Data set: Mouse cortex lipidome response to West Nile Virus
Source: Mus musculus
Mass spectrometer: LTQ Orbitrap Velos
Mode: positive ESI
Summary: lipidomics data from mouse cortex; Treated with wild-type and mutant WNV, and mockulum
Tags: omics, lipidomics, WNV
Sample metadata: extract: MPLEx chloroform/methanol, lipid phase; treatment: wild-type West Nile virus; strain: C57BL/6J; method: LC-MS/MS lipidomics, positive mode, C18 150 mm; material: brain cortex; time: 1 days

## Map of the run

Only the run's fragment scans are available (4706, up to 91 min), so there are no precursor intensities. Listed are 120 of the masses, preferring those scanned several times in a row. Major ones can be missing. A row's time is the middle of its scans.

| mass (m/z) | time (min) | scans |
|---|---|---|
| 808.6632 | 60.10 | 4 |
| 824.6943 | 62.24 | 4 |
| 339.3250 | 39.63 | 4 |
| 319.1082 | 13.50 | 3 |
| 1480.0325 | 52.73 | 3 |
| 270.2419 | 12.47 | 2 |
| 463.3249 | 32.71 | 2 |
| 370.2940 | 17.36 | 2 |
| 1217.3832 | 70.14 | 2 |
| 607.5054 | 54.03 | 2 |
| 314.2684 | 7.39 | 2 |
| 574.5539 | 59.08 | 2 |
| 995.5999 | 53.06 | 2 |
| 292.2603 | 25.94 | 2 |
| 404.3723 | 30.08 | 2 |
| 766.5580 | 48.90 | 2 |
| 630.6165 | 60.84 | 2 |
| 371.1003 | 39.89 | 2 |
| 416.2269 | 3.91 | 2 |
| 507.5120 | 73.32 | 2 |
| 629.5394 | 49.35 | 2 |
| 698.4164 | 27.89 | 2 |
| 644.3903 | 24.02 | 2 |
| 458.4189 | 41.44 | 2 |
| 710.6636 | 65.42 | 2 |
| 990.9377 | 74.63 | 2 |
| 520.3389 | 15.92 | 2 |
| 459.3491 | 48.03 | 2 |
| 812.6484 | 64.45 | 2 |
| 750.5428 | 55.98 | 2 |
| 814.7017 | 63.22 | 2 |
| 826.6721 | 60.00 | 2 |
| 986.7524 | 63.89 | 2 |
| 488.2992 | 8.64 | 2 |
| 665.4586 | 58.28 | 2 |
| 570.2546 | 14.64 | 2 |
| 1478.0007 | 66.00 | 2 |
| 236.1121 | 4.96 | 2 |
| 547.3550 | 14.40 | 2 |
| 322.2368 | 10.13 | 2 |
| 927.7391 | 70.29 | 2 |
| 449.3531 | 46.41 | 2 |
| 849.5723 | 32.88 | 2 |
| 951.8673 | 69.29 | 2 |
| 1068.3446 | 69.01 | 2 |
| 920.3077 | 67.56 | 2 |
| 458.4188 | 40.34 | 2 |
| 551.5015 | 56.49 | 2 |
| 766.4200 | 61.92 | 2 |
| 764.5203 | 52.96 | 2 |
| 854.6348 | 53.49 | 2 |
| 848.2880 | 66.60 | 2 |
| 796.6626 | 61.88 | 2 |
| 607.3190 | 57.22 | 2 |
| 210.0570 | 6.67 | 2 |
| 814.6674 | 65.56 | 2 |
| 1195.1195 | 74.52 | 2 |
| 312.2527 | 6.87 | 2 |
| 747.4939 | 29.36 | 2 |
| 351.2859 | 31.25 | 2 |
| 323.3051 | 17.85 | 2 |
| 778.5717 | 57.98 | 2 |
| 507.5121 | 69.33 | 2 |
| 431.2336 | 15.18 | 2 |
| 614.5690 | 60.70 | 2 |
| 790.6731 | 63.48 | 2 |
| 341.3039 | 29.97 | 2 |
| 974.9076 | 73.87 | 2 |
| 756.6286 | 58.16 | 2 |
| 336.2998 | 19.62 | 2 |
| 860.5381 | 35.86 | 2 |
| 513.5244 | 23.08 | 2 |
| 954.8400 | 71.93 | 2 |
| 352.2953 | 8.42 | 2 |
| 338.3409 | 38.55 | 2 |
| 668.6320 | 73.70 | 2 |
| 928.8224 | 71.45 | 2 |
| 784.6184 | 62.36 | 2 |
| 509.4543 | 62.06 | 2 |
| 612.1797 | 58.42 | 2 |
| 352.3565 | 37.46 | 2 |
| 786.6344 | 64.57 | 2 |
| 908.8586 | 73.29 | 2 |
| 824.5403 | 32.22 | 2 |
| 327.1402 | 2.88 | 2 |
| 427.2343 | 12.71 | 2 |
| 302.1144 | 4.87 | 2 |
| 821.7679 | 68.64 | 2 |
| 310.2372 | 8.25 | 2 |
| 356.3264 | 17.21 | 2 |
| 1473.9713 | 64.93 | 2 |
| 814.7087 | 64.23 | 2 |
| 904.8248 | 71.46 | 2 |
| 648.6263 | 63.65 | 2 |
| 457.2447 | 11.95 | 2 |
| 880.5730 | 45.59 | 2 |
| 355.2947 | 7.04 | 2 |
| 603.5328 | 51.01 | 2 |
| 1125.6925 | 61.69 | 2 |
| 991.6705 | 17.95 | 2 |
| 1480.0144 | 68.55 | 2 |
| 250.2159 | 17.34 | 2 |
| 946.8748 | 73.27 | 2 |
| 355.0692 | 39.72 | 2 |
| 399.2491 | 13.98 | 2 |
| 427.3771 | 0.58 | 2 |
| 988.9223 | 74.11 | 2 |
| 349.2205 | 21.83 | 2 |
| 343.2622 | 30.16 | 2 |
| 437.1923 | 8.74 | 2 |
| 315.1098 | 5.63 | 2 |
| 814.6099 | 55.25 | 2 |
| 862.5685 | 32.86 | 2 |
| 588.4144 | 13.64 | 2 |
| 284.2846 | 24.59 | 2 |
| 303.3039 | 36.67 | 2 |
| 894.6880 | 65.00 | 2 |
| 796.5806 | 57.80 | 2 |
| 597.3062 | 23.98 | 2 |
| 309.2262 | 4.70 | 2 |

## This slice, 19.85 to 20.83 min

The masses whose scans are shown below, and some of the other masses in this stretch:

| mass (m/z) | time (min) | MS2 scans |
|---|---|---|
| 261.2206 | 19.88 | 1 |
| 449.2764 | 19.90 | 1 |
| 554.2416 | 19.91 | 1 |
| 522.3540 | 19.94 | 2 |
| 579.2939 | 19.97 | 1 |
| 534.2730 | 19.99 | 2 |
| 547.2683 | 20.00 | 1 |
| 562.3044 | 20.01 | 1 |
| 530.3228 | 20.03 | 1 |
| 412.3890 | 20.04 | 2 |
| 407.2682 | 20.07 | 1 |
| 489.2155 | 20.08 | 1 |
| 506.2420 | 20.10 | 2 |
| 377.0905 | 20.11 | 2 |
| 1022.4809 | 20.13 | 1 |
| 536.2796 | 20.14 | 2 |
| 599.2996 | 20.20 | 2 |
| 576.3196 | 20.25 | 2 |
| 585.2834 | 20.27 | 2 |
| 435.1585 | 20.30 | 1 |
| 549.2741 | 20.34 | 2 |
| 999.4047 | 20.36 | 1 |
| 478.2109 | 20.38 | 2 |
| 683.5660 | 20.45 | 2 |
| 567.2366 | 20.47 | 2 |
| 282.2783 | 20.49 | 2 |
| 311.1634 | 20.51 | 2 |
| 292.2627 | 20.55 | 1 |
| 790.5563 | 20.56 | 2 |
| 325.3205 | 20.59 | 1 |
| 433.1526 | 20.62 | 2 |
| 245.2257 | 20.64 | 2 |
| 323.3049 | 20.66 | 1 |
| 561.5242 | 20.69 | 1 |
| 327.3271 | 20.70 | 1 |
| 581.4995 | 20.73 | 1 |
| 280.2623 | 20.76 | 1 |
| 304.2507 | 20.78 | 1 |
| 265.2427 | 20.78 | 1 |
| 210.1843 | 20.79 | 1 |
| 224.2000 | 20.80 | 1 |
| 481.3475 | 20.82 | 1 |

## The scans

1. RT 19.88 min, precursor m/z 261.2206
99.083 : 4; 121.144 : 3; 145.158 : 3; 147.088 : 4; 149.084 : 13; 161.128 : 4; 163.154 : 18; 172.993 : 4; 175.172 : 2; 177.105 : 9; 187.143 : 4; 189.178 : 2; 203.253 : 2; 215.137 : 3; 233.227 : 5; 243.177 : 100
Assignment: Ion formula C18H29O+; adduct and structure open. This scan alone may not settle the call. Much of the strong signal is not assigned to this ion.

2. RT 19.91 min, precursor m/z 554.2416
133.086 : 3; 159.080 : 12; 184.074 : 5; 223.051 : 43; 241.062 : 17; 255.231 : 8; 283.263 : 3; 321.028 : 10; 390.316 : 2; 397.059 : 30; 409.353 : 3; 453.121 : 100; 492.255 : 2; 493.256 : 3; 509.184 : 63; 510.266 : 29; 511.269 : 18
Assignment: Precursor loses C2H7N to 509.184. Formula candidates: C27H42NO7P2+ 0.13.

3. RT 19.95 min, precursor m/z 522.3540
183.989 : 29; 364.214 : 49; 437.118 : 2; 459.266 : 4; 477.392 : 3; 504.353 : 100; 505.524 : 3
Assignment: Ion formula C26H53NO7P+; adduct and structure open. This scan alone may not settle the call. Much of the strong signal is not assigned to this ion.

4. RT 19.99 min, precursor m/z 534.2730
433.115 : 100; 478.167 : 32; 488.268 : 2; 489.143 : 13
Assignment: Tentative composition C34H36N3O3+. This scan alone may not settle the call. Much of the strong signal is not assigned to this ion.

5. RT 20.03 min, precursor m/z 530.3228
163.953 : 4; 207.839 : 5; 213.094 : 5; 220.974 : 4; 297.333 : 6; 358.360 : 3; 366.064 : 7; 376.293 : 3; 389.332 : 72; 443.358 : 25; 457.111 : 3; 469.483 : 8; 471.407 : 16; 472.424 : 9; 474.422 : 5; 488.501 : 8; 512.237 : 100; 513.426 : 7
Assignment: Ion formula C27H49NO7P+; adduct and structure open. This scan alone may not settle the call.

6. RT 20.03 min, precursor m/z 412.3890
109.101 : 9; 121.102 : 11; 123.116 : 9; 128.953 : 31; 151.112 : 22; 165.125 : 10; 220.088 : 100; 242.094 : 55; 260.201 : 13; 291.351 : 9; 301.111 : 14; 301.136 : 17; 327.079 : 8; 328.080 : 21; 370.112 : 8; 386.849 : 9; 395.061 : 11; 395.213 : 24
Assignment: Small ions: 151.112 C10H15O+, 123.116 C9H15+, 121.102 C9H13+, 109.101 C8H13+.

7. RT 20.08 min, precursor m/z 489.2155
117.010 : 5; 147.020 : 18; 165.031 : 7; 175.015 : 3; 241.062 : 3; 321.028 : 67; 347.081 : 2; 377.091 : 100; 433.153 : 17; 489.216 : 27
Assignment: Precursor loses C4H8 to 433.153. Formula candidates: C23H39O7P2+ 0.30.

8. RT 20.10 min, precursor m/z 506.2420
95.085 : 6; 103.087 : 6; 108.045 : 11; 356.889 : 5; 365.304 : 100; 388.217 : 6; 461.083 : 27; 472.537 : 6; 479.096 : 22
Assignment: Small ions: 108.045 C6H6NO+, 103.087 C4H11N2O+, 95.085 C7H11+.

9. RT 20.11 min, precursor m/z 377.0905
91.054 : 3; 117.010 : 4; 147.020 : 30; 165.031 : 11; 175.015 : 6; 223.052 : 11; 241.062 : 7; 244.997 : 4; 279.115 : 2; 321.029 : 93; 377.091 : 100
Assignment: Likely metal adduct ion.

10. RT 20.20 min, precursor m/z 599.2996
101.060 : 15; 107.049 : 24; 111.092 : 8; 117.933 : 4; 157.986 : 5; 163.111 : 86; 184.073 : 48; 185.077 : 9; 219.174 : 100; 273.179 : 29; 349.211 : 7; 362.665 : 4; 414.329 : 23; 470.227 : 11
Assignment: Small ions: 163.111 C11H15O+, 111.092 C6H11N2+, 107.049 C7H7O+, 101.060 C5H9O2+.

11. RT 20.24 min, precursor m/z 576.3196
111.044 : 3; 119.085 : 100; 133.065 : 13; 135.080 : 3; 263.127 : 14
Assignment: Small ions: 119.085 C9H11+. Formula candidates: C24H50NO14+ 0.43.

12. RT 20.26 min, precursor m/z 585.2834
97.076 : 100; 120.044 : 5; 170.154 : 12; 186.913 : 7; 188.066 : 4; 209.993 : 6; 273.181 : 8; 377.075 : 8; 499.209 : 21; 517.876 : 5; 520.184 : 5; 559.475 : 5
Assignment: Small ions: 170.154 C10H20NO+, 97.076 C5H9N2+.

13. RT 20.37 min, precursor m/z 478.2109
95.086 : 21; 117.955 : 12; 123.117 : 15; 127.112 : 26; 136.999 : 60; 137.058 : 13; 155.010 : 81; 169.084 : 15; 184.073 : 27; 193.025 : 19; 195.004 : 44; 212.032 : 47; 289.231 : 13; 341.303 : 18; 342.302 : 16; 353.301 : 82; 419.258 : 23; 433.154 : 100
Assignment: Precursor loses C2H7N to 433.154. Small ions: 127.112 C8H15O+, 123.117 C9H15+, 95.086 C7H11+.

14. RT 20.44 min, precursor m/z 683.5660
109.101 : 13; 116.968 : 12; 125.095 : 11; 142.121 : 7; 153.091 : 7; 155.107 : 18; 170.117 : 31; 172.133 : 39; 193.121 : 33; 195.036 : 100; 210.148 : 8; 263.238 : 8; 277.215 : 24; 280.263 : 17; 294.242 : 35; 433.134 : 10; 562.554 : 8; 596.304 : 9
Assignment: Small ions: 155.107 C9H15O2+, 109.101 C8H13+.

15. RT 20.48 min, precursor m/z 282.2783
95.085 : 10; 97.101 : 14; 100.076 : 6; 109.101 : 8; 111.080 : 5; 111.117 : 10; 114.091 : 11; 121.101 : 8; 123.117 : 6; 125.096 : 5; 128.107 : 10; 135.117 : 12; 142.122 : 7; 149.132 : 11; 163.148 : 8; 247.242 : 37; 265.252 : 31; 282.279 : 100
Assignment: Tentatively the lipid FA 18:1 amide (C18H35NO, [M+H]+).
Peak formulas, by exact mass: 282.279 C18H36NO+ (precursor) | 265.252 C18H33O+ loss of NH3 | 247.242 C18H31+ loss of H2O + NH3 | 149.132 C11H17+ | 142.122 C8H16NO+ | 135.117 C10H15+ | 128.107 C7H14NO+ | 125.096 C8H13O+ | 123.117 C9H15+ | 121.101 C9H13+ | 114.091 C6H12NO+ | 111.117 C8H15+ | 111.080 C7H11O+ | 109.101 C8H13+ | 100.076 C5H10NO+ | 97.101 C7H13+ | 95.085 C7H11+

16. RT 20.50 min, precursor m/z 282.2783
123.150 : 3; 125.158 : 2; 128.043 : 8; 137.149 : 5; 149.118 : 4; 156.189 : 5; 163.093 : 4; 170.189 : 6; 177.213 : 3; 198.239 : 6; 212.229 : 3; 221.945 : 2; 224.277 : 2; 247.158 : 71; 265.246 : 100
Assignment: Tentative composition C18H36NO+. Much of the strong signal is not assigned to this ion.

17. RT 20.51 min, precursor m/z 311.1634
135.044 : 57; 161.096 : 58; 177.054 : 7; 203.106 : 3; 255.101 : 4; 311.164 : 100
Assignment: C20H22O3, seen as [M+H]+. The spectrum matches Avobenzone, COc1ccc(C(=O)CC(=O)c2ccc(C(C)(C)C)cc2)cc1 (MSI level 2). Class: Phenylpropanoids and polyketides / Linear 1,3-diarylpropanoids.
Peak formulas, by exact mass: 311.164 C20H23O3+ (precursor) | 255.101 C16H15O3+ (*c1ccc(C(=O)CC(=O)c2ccc(OC)cc2)cc1) | 203.106 C13H15O2+ (*C(=O)CC(=O)c1ccc(C(C)(C)C)cc1) | 177.054 C10H9O3+ (*C(=O)CC(=O)c1ccc(OC)cc1) | 161.096 C11H13O+ (*C(=O)c1ccc(C(C)(C)C)cc1) | 135.044 C8H7O2+ methylenedioxybenzyl or methoxybenzoyl

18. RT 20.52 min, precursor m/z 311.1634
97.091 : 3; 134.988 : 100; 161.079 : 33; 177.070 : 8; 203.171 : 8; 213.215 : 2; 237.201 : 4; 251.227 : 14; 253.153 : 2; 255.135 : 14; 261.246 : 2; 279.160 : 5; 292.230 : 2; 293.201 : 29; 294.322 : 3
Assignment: Ion formula C20H23O3+; adduct and structure open. This scan alone may not settle the call. Much of the strong signal is not assigned to this ion.

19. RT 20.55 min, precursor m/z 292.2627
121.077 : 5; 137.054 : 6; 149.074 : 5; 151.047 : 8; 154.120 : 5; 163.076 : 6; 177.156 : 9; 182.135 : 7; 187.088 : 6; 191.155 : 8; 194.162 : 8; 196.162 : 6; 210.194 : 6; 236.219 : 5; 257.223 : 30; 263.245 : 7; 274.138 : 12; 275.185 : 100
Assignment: Tentative composition C19H34NO+. This scan alone may not settle the call. Much of the strong signal is not assigned to this ion.

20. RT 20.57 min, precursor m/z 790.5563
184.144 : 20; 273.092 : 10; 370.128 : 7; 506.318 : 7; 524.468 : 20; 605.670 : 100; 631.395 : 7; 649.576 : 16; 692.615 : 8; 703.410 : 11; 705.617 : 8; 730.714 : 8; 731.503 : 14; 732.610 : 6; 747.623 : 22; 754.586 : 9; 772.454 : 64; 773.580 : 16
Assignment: Tentative composition C42H81NO10P+. Much of the strong signal is not assigned to this ion.

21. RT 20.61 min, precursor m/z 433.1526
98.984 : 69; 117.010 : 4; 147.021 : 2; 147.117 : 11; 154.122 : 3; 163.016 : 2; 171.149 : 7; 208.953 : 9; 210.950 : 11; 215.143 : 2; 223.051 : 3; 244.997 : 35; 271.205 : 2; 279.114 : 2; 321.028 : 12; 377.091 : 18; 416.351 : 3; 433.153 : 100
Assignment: Precursor loses C4H8 to 377.091. Small ions: 171.149 C9H19N2O+, 147.117 C11H15+.

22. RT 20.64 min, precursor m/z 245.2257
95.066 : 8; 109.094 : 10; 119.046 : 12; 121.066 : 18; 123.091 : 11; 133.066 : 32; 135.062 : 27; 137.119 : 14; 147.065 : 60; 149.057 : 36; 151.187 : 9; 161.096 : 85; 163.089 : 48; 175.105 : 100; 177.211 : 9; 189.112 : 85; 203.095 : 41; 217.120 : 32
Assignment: Ion formula C18H29+; adduct and structure open. This scan alone may not settle the call. Much of the strong signal is not assigned to this ion.

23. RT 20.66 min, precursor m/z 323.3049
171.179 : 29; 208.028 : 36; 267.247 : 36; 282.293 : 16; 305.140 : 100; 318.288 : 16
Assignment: Ion formula C20H39N2O+; adduct and structure open. This scan alone may not settle the call. Much of the strong signal is not assigned to this ion.

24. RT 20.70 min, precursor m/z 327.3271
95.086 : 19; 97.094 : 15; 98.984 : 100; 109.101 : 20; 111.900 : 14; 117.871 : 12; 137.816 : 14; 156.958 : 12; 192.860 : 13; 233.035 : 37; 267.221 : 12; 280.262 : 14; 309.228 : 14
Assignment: Small ions: 109.101 C8H13+, 95.086 C7H11+.

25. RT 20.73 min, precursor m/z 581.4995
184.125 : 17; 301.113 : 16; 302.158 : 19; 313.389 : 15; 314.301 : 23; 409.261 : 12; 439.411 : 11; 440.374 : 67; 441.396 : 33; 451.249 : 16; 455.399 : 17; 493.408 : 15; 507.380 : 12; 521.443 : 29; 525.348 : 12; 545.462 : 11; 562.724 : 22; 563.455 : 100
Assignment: Ion formula C36H66N2NaO2+; adduct and structure open. Another ion of the same compound would help confirm this.

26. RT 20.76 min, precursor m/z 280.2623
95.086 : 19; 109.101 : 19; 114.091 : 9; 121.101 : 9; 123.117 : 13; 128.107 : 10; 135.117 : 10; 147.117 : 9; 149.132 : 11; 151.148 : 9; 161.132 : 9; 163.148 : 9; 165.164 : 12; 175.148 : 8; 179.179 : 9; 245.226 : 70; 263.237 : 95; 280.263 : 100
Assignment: Tentatively the lipid FA 18:2 amide (C18H33NO, [M+H]+).
Peak formulas, by exact mass: 280.263 C18H34NO+ (precursor) | 263.237 C18H31O+ loss of NH3 | 245.226 C18H29+ loss of H2O + NH3 | 179.179 C13H23+ | 165.164 C12H21+ | 163.148 C12H19+ | 151.148 C11H19+ | 149.132 C11H17+ | 147.117 C11H15+ | 135.117 C10H15+ | 128.107 C7H14NO+ | 123.117 C9H15+ | 121.101 C9H13+ | 114.091 C6H12NO+ | 109.101 C8H13+ | 95.086 C7H11+

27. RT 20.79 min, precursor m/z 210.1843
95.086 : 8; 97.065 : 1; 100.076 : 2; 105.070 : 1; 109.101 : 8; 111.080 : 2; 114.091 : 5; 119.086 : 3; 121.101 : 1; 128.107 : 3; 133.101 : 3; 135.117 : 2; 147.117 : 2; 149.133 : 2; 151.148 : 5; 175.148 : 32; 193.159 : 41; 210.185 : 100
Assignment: Tentatively the lipid FA 13:2 amide (C13H23NO, [M+H]+).
Peak formulas, by exact mass: 210.185 C13H24NO+ (precursor) | 193.159 C13H21O+ loss of NH3 | 175.148 C13H19+ loss of H2O + NH3 | 151.148 C11H19+ loss of C2H5NO | 149.133 C11H17+ loss of C2H7NO | 147.117 C11H15+ | 135.117 C10H15+ loss of C3H9NO | 133.101 C10H13+ | 128.107 C7H14NO+ loss of C6H10 | 114.091 C6H12NO+ loss of C7H12 | 111.080 C7H11O+ loss of C6H13N | 109.101 C8H13+ | 100.076 C5H10NO+ | 95.086 C7H11+

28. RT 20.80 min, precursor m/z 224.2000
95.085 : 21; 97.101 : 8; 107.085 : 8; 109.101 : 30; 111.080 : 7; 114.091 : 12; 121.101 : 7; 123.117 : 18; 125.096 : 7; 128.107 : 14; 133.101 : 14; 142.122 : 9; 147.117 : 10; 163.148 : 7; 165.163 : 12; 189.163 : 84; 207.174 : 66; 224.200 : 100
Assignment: Tentatively the lipid FA 14:2 amide (C14H25NO, [M+H]+).
Peak formulas, by exact mass: 224.200 C14H26NO+ (precursor) | 207.174 C14H23O+ loss of NH3 | 189.163 C14H21+ loss of H2O + NH3 | 165.163 C12H21+ loss of C2H5NO | 163.148 C12H19+ loss of C2H7NO | 147.117 C11H15+ | 142.122 C8H16NO+ loss of C6H10 | 128.107 C7H14NO+ loss of C7H12 | 125.096 C8H13O+ loss of C6H13N | 123.117 C9H15+ | 121.101 C9H13+ | 114.091 C6H12NO+ | 111.080 C7H11O+ | 109.101 C8H13+ | 107.085 C8H11+ | 97.101 C7H13+ | 95.085 C7H11+

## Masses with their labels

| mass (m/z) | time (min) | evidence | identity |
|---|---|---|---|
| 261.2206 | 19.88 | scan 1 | probably C18H29O+ (the spectrum may be mixed) |
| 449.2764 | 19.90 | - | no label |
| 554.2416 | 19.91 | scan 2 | no label |
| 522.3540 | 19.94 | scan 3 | probably C26H53NO7P+ (the spectrum may be mixed) |
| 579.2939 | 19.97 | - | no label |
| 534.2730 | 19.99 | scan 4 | tentatively C34H36N3O3+ (the spectrum may be mixed) |
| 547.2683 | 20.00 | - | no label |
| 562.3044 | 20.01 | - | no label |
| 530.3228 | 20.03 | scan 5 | probably C27H49NO7P+ |
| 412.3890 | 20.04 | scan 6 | no label |
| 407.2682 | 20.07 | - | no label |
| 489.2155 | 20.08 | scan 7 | no label |
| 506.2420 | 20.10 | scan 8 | no label |
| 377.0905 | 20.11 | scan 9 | probably a metal adduct ion |
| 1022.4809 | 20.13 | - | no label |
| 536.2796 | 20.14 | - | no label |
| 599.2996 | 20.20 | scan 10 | no label |
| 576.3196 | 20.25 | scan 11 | no label |
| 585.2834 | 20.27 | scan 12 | no label |
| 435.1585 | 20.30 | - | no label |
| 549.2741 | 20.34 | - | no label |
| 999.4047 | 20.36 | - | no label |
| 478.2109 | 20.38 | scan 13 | no label |
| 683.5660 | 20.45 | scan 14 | no label |
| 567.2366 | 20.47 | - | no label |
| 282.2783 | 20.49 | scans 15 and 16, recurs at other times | tentatively FA 18:1 amide, C18H35NO [M+H]+, usually a lab contaminant (perhaps background, or a peak's tail) |
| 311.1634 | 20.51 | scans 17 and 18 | putatively Avobenzone, C20H22O3 [M+H]+ |
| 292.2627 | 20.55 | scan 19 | tentatively C19H34NO+ (the spectrum may be mixed) |
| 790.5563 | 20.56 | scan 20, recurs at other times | tentatively C42H81NO10P+ (the spectrum may be mixed) (perhaps background, or a peak's tail) |
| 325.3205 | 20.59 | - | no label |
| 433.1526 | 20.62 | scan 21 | no label |
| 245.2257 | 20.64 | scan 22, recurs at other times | probably C18H29+ (the spectrum may be mixed) (perhaps background, or a peak's tail) |
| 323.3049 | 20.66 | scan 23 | probably C20H39N2O+ (the spectrum may be mixed) |
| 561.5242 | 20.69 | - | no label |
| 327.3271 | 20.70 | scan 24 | no label |
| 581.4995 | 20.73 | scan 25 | probably C36H66N2NaO2+ |
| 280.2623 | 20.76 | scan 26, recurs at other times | tentatively FA 18:2 amide, C18H33NO [M+H]+ (perhaps background, or a peak's tail) |
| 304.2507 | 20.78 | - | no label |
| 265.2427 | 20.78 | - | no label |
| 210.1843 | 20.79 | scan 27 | tentatively FA 13:2 amide, C13H23NO [M+H]+ |
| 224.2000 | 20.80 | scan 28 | tentatively FA 14:2 amide, C14H25NO [M+H]+ |
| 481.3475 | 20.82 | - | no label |